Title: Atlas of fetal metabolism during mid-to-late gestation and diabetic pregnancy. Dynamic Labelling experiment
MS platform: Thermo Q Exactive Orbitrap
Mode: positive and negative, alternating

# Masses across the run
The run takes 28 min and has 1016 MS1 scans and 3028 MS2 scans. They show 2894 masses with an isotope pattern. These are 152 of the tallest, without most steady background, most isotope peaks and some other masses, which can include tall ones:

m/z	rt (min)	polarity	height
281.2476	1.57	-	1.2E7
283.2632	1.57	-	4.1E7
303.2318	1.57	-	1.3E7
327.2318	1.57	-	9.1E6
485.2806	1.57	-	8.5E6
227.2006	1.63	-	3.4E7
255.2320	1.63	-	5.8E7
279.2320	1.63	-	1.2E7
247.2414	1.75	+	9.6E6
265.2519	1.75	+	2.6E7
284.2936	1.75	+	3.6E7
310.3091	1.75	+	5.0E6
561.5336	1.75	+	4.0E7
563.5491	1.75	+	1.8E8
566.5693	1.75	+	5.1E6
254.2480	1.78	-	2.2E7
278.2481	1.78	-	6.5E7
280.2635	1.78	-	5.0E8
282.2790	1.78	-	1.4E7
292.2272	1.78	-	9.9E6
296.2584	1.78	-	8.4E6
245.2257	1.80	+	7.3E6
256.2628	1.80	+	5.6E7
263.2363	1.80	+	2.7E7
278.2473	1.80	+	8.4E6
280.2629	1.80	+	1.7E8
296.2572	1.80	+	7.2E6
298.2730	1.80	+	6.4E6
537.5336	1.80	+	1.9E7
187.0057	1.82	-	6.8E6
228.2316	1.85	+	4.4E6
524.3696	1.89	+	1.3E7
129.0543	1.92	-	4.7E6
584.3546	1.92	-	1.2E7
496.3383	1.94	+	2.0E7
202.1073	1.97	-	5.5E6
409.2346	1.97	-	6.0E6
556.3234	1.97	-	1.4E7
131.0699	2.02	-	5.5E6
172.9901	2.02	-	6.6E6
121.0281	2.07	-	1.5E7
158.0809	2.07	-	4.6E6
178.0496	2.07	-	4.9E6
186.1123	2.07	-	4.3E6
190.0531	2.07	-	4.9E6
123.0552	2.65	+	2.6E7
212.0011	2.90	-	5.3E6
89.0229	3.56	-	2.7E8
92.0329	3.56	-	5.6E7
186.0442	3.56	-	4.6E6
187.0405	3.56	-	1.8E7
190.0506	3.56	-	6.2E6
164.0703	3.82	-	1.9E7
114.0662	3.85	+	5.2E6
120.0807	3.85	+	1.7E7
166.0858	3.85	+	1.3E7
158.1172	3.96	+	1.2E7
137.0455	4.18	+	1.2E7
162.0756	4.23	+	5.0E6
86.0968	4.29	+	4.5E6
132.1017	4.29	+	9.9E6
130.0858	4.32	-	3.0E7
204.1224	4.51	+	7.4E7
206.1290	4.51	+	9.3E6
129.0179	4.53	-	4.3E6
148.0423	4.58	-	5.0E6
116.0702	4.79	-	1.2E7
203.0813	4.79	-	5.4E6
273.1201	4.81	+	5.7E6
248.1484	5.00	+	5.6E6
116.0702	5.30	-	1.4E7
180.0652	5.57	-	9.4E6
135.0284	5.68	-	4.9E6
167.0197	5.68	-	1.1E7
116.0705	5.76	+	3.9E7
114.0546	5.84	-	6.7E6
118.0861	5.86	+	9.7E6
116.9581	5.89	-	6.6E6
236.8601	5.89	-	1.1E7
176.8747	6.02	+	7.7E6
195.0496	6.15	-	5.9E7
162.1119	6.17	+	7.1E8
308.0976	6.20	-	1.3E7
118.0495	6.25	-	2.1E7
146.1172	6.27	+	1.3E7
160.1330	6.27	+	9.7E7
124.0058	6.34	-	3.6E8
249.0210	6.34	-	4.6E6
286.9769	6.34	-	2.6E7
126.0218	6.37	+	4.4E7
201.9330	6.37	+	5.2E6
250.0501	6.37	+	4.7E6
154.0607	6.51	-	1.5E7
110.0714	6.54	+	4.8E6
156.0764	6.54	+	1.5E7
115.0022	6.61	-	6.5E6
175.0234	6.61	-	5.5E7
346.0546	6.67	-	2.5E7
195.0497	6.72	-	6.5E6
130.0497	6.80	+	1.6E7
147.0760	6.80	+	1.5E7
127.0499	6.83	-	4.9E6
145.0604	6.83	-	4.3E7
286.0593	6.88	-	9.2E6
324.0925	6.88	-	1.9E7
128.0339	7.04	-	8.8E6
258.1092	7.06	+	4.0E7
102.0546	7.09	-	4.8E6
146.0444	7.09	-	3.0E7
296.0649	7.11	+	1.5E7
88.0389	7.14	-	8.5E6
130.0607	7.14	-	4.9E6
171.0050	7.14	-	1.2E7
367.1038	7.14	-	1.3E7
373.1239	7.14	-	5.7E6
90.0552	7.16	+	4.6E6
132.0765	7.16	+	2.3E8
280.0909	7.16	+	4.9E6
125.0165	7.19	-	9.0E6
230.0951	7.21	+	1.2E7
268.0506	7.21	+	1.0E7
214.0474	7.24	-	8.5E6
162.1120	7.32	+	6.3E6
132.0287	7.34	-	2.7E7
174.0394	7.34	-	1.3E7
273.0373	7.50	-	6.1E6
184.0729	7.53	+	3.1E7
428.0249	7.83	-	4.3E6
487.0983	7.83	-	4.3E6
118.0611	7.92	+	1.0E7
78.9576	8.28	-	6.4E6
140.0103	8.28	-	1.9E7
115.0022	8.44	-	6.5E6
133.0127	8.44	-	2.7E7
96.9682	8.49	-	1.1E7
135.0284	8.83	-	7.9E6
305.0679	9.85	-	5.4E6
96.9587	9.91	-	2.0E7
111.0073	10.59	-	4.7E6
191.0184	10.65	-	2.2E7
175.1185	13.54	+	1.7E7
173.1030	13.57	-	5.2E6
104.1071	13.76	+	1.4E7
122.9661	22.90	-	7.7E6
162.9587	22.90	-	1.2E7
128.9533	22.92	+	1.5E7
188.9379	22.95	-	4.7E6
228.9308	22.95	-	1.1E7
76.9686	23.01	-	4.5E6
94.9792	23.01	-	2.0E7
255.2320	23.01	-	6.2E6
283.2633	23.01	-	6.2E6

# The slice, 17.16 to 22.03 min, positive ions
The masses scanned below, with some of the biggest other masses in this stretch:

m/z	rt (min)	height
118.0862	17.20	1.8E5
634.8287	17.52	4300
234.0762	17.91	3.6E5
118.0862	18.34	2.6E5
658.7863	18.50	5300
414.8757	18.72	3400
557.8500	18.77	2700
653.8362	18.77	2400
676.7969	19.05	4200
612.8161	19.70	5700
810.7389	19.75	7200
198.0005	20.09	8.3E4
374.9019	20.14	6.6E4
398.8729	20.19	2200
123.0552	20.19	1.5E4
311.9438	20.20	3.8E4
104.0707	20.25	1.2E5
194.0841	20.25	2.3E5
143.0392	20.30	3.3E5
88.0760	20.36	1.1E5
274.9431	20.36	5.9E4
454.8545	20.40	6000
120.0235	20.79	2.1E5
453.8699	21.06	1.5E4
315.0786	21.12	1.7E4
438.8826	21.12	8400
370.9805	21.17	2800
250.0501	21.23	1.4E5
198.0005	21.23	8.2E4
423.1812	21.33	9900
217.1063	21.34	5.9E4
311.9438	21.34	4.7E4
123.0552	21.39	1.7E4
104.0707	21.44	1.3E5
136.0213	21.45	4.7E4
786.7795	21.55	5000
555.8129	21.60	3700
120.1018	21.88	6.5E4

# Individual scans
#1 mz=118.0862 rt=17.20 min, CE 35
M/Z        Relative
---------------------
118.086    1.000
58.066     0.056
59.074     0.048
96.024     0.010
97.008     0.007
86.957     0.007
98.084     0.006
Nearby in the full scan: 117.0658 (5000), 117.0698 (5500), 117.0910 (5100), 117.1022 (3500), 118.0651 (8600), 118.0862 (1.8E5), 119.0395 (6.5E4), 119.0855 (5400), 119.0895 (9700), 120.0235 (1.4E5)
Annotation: The ion is C5H12NO2+. Estimated probability 1.00.

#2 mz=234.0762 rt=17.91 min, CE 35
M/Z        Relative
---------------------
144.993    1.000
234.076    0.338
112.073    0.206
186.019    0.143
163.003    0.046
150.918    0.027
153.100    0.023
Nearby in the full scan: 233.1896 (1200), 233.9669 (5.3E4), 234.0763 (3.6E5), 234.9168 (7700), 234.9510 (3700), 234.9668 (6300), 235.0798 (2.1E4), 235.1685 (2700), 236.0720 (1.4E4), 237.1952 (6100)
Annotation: Peaks explained: 144.993 C3H6NaO3S+, 112.073 C4H11NNaO+. Tentatively C[N+](C)(CCO)CCCS(=O)(=O)[O-] (C7H17NO4S, [M+Na]+). Estimated probability 0.53.
Possible structures for C7H17NO4S [M+Na]+ (probability): C[N+](C)(CCO)CCCS(=O)(=O)[O-] 0.53 | something else 0.47

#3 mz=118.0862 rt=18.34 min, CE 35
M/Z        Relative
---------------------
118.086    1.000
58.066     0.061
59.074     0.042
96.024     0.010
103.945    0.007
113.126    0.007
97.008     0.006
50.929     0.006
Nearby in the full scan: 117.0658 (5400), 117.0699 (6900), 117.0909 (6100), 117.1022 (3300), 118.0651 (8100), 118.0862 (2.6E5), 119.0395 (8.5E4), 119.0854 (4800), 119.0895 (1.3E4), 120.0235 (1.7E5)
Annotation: The ion is C5H12NO2+. Estimated probability 1.00.

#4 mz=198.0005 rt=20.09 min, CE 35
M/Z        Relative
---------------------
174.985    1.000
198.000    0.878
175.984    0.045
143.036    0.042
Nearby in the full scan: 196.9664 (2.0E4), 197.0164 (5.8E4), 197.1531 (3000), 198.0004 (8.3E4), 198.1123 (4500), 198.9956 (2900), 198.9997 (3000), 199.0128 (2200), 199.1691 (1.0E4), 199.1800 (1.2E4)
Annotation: Likely inorganic or metal-containing ion. A better scan would help confirm this. Estimated probability 0.78.

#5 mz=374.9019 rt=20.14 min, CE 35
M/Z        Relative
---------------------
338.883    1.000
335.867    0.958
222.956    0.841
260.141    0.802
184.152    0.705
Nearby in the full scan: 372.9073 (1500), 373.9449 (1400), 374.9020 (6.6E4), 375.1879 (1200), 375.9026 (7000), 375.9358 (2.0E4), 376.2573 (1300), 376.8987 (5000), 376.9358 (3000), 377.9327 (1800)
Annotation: Likely inorganic or metal-containing ion. Estimated probability 0.65.

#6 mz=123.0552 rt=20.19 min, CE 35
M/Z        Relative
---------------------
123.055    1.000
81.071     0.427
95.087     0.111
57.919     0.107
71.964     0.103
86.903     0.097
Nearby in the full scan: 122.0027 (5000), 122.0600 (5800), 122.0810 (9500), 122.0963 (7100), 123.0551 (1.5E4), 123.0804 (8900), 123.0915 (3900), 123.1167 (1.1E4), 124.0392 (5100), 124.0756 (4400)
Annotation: Ion formula probably C6H7N2O+. The spectrum may be mixed.

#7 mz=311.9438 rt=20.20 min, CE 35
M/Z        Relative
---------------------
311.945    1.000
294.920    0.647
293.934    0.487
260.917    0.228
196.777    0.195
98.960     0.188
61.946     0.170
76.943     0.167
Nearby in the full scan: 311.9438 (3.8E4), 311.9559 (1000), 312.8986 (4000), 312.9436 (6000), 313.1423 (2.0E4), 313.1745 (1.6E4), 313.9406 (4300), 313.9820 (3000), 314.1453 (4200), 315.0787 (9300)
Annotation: Likely inorganic or metal-containing ion. Estimated probability 0.65.

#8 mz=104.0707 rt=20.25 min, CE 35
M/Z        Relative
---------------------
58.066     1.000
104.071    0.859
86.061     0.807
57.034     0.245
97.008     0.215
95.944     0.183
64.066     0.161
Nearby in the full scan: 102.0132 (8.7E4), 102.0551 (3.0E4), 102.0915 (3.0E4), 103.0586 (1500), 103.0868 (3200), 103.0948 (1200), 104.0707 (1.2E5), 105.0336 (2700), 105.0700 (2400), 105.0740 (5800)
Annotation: Peaks explained: 86.061 C4H8NO+, 58.066 C3H8N+. [M+H]+ of C4H9NO2; a weak lead is 3-aminoisobutanoic acid, CC(CN)C(=O)O or something close to it. Estimated probability 0.56.
Possible structures for C4H9NO2 [M+H]+ (probability): 3-aminoisobutanoic acid, CC(CN)C(=O)O 0.48 | something else 0.52

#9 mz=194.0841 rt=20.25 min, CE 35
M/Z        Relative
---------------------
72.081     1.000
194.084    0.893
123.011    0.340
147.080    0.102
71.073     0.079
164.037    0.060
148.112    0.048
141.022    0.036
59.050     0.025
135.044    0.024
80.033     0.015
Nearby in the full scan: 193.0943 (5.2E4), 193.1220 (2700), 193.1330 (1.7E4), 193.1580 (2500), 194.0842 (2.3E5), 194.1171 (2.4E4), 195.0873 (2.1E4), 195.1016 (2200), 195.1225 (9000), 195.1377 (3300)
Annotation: Ion formula probably C7H16NO3S+. Estimated probability 0.77.

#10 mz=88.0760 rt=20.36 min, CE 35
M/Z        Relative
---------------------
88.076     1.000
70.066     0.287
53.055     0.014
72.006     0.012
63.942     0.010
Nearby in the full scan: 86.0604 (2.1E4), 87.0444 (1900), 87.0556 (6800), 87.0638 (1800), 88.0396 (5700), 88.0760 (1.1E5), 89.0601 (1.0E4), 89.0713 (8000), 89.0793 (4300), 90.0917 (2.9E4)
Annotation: Likely formula C4H9NO ([M+H]+, ion C4H10NO+). A better scan would help confirm this. Estimated probability 0.82.
Possible structures for C4H9NO [M+H]+ (probability): Dimethylacetamide, CC(=O)N(C)C 0.12 | 1-hydroxy-2,2-dimethylaziridine, CC1(C)CN1O 0.05 | Isobutyramide, CC(C)C(N)=O 0.05 | something else 0.78

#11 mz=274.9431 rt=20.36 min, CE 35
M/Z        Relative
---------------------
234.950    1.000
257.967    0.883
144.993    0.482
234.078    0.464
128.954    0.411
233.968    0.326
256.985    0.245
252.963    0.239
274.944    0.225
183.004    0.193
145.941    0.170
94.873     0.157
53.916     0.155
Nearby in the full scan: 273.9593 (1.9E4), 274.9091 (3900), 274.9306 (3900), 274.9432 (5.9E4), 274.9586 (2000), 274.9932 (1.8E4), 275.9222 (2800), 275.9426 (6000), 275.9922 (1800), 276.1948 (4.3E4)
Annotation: Likely inorganic or metal-containing ion. Estimated probability 0.80.

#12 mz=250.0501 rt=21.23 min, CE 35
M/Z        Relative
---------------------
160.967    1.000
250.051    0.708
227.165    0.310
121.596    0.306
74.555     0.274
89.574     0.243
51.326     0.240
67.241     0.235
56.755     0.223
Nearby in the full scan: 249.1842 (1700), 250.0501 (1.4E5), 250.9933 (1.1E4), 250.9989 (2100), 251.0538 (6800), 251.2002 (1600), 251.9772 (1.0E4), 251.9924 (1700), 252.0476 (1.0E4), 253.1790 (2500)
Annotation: The ion is C7H17KNO4S+. Another ion of the same compound would help confirm this. Some main peaks are unassigned, so the spectrum may be mixed.

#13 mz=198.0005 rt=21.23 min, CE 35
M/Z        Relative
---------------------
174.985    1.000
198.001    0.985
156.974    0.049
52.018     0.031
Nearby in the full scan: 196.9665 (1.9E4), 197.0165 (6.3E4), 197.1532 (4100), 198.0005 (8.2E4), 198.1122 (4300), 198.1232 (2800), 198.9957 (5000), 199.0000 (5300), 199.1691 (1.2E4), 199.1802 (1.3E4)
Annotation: Likely inorganic or metal-containing ion. A better scan would help confirm this. Estimated probability 0.78.

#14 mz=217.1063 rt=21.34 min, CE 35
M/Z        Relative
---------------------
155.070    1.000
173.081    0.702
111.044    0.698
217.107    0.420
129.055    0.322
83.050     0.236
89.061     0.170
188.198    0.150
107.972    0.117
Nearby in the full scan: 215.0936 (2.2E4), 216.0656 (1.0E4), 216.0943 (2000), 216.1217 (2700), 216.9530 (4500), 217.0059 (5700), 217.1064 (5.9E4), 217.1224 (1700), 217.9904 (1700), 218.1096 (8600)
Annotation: [M+H]+ of C10H16O5; a weak lead is Lactone G (AA-DEG), O=C1CCCCC(=O)OCCOCCO1 or something close to it. Estimated probability 0.61.
Possible structures for C10H16O5 [M+H]+ (probability): Lactone G (AA-DEG), O=C1CCCCC(=O)OCCOCCO1 0.30 | something else 0.70

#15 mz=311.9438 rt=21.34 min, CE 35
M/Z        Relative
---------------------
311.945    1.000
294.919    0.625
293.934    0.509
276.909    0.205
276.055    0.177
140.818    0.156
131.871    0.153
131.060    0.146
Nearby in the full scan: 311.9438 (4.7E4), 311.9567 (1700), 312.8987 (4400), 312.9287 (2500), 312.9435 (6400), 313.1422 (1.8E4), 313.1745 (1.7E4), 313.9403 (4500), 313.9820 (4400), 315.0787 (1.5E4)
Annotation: Likely inorganic or metal-containing ion. Estimated probability 0.80.

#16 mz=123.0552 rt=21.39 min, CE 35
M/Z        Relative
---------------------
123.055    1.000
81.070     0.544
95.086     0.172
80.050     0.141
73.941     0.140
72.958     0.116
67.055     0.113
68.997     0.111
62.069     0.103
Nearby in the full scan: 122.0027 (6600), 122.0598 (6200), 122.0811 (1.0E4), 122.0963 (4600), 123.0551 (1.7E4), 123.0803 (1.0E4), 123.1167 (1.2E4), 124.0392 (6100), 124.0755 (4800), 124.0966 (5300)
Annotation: Ion formula probably C6H7N2O+. The call may need more than this one scan. The spectrum may be mixed.

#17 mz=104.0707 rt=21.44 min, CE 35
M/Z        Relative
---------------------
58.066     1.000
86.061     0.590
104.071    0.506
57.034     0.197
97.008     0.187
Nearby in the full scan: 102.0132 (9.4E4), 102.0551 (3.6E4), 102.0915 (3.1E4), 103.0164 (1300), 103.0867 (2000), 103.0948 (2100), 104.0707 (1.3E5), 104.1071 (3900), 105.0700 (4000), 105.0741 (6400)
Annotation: [M+H]+ of C4H9NO2; a weak lead is 3-aminoisobutanoic acid, CC(CN)C(=O)O or something close to it. Estimated probability 0.57.
Possible structures for C4H9NO2 [M+H]+ (probability): 3-aminoisobutanoic acid, CC(CN)C(=O)O 0.49 | something else 0.51

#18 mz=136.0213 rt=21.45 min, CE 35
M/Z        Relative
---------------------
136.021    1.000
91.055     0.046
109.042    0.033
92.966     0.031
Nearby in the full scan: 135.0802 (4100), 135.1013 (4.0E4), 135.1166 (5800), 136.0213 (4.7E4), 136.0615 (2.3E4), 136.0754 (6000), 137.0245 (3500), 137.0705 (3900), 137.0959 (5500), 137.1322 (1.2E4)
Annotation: Ion formula probably C7H6NS+.

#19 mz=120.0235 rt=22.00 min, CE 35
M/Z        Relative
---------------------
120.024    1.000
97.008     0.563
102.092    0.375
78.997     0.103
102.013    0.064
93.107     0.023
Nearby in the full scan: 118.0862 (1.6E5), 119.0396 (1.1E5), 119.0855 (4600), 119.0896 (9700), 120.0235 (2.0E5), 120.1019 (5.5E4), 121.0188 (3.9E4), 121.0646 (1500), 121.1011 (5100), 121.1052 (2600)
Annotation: Neutral losses: H2O to 102.013.

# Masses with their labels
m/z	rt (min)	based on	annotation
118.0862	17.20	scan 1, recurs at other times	C5H12NO2+ (perhaps background, or a peak's tail)
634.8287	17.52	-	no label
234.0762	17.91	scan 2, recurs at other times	tentatively C[N+](C)(CCO)CCCS(=O)(=O)[O-], C7H17NO4S [M+Na]+, usually a lab contaminant (perhaps background, or a peak's tail)
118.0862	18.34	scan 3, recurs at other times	C5H12NO2+ (perhaps background, or a peak's tail)
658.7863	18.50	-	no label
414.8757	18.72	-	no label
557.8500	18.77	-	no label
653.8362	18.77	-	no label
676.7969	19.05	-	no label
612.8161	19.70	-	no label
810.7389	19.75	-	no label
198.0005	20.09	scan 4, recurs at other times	probably an inorganic or metal-containing ion (perhaps background, or a peak's tail)
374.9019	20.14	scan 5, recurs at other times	probably an inorganic or metal-containing ion (perhaps background, or a peak's tail)
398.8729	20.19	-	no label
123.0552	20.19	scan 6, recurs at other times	tentatively C6H7N2O+ (the spectrum may be mixed) (perhaps background, or a peak's tail)
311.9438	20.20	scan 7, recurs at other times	probably an inorganic or metal-containing ion (perhaps background, or a peak's tail)
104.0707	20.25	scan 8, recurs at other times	tentatively 3-aminoisobutanoic acid or an isomer, C4H9NO2 [M+H]+ (perhaps background, or a peak's tail)
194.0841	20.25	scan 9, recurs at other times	tentatively C7H16NO3S+ (perhaps background, or a peak's tail)
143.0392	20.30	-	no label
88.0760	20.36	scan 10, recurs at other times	probably C4H9NO [M+H]+ (perhaps background, or a peak's tail)
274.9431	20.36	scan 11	probably an inorganic or metal-containing ion
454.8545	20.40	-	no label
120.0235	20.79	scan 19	no label
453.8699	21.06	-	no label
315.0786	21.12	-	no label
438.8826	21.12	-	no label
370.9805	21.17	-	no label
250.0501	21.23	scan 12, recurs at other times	probably C7H17KNO4S+ (the spectrum may be mixed) (perhaps background, or a peak's tail)
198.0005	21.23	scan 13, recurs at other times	probably an inorganic or metal-containing ion (perhaps background, or a peak's tail)
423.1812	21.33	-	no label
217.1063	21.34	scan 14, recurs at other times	tentatively Lactone G (AA-DEG) or an isomer, C10H16O5 [M+H]+, usually a lab contaminant (perhaps background, or a peak's tail)
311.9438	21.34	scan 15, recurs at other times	probably an inorganic or metal-containing ion (perhaps background, or a peak's tail)
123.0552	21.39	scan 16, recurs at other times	tentatively C6H7N2O+ (the spectrum may be mixed) (perhaps background, or a peak's tail)
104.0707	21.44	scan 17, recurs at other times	tentatively 3-aminoisobutanoic acid or an isomer, C4H9NO2 [M+H]+ (perhaps background, or a peak's tail)
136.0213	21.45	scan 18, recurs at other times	tentatively C7H6NS+ (perhaps background, or a peak's tail)
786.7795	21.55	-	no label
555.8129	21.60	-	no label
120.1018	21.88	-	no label